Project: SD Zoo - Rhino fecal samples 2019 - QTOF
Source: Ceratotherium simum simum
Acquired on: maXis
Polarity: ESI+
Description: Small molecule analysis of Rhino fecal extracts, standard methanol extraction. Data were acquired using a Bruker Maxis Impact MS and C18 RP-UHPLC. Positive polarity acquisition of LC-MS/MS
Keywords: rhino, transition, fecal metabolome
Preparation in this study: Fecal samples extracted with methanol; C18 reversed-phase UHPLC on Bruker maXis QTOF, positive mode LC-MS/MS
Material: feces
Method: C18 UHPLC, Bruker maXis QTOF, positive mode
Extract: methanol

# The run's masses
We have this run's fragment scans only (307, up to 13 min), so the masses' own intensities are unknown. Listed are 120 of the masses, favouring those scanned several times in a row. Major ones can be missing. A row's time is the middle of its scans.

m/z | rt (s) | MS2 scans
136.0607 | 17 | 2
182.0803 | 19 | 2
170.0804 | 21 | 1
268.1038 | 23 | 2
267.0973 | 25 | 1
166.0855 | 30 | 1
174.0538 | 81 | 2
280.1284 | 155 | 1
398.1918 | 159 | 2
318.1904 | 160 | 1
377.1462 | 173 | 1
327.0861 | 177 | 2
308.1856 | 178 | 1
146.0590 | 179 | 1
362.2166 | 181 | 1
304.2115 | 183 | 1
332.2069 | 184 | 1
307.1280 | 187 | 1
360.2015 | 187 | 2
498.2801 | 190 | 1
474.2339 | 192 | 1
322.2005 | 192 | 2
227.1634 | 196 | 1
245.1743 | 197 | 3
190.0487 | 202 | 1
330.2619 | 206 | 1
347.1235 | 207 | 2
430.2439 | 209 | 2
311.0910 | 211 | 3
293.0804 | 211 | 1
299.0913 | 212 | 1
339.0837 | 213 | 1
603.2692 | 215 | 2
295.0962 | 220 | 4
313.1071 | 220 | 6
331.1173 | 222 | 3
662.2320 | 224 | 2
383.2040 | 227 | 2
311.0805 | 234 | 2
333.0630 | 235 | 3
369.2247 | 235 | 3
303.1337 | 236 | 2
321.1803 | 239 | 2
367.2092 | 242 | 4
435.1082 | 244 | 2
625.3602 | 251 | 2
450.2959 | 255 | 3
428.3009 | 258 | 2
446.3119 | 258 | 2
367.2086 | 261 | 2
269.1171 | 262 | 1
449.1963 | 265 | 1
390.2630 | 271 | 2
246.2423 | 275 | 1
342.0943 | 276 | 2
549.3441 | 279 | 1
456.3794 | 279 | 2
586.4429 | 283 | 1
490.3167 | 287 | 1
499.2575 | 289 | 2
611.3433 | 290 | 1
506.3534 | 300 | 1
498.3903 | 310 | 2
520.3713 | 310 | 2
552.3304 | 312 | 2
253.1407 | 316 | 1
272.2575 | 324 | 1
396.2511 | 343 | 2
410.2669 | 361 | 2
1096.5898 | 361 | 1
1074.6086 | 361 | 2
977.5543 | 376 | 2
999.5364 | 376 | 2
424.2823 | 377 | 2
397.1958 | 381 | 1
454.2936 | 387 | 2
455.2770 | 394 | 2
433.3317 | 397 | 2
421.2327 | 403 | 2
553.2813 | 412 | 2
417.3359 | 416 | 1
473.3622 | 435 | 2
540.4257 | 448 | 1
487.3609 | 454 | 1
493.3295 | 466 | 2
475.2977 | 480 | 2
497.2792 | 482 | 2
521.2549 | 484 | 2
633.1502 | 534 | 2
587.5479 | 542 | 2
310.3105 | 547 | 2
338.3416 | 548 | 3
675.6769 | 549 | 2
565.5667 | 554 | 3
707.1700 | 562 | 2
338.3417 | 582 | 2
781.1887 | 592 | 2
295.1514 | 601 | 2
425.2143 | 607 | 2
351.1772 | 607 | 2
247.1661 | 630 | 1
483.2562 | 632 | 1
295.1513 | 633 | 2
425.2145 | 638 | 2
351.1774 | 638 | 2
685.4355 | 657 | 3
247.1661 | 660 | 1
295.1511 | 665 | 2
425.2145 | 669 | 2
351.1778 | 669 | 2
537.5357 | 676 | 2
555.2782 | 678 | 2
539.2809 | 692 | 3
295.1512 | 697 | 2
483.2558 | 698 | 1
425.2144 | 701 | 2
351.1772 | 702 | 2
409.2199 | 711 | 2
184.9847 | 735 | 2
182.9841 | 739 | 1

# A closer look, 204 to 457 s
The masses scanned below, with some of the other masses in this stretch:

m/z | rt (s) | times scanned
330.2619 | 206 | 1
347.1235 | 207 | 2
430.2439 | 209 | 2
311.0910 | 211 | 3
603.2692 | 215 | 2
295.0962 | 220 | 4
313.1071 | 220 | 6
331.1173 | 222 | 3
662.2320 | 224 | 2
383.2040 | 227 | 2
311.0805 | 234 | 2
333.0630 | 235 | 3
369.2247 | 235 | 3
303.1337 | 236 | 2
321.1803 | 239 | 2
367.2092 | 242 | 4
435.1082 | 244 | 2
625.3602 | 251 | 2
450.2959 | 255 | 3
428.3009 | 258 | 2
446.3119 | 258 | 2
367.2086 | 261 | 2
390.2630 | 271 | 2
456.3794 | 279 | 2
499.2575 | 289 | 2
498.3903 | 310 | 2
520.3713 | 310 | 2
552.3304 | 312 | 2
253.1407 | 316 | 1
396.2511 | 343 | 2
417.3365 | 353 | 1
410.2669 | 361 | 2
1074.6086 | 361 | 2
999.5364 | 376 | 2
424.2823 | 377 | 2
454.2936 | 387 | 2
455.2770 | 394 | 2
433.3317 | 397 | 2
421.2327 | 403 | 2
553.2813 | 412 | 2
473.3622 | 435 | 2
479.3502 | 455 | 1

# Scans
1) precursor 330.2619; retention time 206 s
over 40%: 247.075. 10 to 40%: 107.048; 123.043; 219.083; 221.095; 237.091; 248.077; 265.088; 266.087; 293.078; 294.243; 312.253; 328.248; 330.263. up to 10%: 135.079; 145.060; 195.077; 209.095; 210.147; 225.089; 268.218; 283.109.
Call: Likely formula C18H35NO4 ([M+H]+, ion C18H36NO4+). Some main peaks are unassigned, so the spectrum may be mixed.

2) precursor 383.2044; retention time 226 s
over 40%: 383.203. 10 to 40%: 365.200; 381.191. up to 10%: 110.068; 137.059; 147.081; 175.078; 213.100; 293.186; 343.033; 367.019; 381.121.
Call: Tentative composition C24H31O2S+. This scan alone may not settle the call.

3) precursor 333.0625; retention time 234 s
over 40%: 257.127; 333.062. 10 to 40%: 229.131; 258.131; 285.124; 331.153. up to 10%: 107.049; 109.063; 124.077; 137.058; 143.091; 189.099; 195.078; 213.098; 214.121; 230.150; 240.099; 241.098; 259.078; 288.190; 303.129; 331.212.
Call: Composition C12H14N4NaO4S+; not identified further. This ion alone may not settle the call. Some main peaks are unassigned, so the spectrum may be mixed.

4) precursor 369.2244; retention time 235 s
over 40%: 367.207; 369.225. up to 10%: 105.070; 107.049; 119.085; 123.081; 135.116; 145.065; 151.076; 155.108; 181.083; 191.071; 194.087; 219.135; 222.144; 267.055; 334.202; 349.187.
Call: Tentative composition C18H34NaO6+. This scan alone may not settle the call.

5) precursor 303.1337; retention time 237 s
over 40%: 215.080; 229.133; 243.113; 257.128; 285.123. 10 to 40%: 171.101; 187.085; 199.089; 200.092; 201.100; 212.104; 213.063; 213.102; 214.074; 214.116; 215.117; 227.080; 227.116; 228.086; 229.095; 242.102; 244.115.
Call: Losses from the precursor: H2O to 285.123, CH2O2 to 257.128, C2H2O3 to 229.133. Likely formula C16H18N2O4 ([M+H]+, ion C16H19N2O4+). This scan alone may not settle the call.
Candidates for C16H18N2O4 [M+H]+, with the chance of each: C=CC1=C(C)C(=O)NC1=CC1=C(C)C(CCC(=O)O)C(=O)N1, p=13% | C=CC1=C(C)C(=CC2=C(C)C(CCC(=O)O)C(=O)N2)NC1=O, p=12% | something else, p=75%

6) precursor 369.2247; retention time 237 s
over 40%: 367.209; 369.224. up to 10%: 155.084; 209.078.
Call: Tentative composition C18H34NaO6+. This scan alone may not settle the call.

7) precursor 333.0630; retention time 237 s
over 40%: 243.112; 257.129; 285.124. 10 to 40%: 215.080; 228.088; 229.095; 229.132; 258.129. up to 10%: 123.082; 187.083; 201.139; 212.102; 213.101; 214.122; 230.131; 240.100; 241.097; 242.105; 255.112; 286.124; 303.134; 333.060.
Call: Composition C12H14N4NaO4S+; not identified further. This ion alone may not settle the call. Some main peaks are unassigned, so the spectrum may be mixed.

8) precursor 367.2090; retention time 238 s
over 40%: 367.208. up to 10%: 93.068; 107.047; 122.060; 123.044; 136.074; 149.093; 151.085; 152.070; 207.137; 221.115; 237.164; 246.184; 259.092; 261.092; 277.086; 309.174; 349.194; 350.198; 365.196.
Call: Losses from the precursor: H2O to 349.194. Tentative composition C18H32NaO6+. This scan alone may not settle the call.

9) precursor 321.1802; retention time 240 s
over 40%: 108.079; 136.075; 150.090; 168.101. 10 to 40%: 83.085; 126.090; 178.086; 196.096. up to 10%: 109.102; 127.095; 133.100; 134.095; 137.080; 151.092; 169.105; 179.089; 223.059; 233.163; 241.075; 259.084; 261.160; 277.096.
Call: Likely formula C17H24N2O4 ([M+H]+, ion C17H25N2O4+).

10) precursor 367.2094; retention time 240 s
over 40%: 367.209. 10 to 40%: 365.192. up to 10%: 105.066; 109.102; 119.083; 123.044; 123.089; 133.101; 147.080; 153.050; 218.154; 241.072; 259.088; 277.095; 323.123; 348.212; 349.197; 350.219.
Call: Tentative composition C18H32NaO6+. This scan alone may not settle the call.

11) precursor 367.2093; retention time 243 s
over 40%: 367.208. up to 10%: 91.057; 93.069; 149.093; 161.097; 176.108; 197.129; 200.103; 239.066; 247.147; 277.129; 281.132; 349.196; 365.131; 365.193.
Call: Losses from the precursor: H2O to 349.196. Tentative composition C18H32NaO6+. This scan alone may not settle the call.

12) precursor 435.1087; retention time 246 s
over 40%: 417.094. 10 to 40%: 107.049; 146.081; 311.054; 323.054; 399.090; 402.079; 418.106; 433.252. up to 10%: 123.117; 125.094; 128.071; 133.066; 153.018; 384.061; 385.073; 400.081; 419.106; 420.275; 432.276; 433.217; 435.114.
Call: Losses from the precursor: H2O to 417.094. Likely formula C24H18O8 ([M+H]+, ion C24H19O8+). This scan alone may not settle the call.

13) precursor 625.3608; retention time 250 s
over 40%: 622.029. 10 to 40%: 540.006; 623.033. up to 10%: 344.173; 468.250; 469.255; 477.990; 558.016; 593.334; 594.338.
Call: Composition C34H49N4O7+; not identified further. This scan alone may not settle the call. Some main peaks are unassigned, so the spectrum may be mixed.

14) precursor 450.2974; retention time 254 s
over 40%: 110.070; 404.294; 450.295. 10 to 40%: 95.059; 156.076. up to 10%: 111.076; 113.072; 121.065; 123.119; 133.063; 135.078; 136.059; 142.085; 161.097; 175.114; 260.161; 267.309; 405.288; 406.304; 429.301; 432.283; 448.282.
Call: Losses from the precursor: H2O to 432.283, CO2 to 406.304. Composition C24H40N3O5+; not identified further. This scan alone may not settle the call.

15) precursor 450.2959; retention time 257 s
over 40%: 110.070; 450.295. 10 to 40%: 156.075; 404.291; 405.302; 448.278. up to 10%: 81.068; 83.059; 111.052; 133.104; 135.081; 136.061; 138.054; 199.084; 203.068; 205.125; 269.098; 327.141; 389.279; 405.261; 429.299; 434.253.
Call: Tentative composition C24H40N3O5+.

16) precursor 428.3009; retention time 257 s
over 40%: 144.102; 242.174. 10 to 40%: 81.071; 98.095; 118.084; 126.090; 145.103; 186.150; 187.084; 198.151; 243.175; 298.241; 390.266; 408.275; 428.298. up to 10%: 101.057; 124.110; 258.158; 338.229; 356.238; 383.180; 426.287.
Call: Tentative composition C23H42NO6+.
Candidates for C23H41NO6 [M+H]+, with the chance of each: CCCCCCC(CCCCCC(C(=O)O)C(=O)O)COC(=O)C1CCN(C)CC1, p=19% | something else, p=81%

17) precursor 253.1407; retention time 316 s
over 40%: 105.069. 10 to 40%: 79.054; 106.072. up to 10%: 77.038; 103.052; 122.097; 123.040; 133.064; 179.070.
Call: By mass alone: 105.069 C8H9+.

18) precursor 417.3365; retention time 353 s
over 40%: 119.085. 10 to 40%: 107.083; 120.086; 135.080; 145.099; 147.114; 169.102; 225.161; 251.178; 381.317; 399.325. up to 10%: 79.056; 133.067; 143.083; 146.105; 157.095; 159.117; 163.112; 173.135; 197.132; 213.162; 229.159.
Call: Losses from the precursor: H2O to 399.325. Likely formula C27H44O3 ([M+H]+, ion C27H45O3+).
Candidates for C27H44O3 [M+H]+, with the chance of each: Calcitriol, C=C1C(=CC=C2CCCC3(C)C2CCC3C(C)CCCC(C)(C)O)CC(O)CC1O, p=33% | 20S,23-dihydroxycholecalciferol, C=C1CCC(O)CC1=CC=C1CCCC2(C)C1CCC2C(C)(O)CC(O)CC(C)C, p=21% | Secalciferol, C=C1CCC(O)CC1=CC=C1CCCC2(C)C1CCC2C(C)CCC(O)C(C)(C)O, p=18% | Tacalcitol, C=C1C(=CC=C2CCCC3(C)C2CCC3C(C)CCC(O)C(C)C)CC(O)CC1O, p=12% | something else, p=16%

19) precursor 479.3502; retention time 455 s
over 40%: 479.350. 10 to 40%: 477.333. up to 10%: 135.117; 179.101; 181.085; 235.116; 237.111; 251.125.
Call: Composition C30H48NaO3+; not identified further. This ion alone may not settle the call.

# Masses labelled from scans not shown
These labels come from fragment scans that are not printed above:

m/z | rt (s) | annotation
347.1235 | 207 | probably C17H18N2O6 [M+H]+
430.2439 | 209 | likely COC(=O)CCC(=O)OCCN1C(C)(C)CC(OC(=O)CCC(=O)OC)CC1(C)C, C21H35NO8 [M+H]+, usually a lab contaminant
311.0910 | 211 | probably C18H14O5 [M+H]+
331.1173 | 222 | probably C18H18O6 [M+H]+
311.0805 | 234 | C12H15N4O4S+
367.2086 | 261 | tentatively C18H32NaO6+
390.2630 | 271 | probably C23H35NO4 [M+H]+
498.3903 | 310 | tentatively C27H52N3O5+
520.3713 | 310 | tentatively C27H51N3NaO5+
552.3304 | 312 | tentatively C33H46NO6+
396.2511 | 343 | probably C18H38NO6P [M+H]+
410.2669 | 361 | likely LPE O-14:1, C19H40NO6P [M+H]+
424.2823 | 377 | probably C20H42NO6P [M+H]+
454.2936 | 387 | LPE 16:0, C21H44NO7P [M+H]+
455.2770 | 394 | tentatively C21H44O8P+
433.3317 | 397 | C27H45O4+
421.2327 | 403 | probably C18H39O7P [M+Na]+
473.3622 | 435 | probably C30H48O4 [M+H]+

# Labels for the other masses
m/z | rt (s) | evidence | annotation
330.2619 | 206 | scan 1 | probably C18H35NO4 [M+H]+ (the spectrum may be mixed)
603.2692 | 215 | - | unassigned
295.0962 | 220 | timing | probably [M+H-2H2O]+ of the molecule that gives 331.1173 (C18H18O6)
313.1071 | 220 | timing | probably [M+H-H2O]+ of the molecule that gives 331.1173 (C18H18O6)
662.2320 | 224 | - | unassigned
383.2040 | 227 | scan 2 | tentatively C24H31O2S+
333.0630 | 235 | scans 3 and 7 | probably C12H14N4NaO4S+ (the spectrum may be mixed)
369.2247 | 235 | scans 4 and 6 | tentatively C18H34NaO6+
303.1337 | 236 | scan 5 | probably C16H18N2O4 [M+H]+
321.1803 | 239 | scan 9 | probably C17H24N2O4 [M+H]+
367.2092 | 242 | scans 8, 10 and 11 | tentatively C18H32NaO6+
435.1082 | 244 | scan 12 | probably C24H18O8 [M+H]+
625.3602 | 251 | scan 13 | probably C34H49N4O7+ (the spectrum may be mixed)
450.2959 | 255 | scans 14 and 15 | probably C24H40N3O5+
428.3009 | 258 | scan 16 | tentatively C23H42NO6+
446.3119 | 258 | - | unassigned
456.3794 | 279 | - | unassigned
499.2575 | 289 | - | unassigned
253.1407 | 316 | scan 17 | unassigned
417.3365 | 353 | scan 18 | probably C27H44O3 [M+H]+
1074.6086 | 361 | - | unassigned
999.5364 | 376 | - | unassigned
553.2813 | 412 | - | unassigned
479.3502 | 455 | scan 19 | probably C30H48NaO3+

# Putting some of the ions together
- At 222 s, 3 masses probably come from one molecule, C18H18O6: 331.1173 [M+H]+, 313.1071 [M+H-H2O]+ and 295.0962 [M+H-2H2O]+.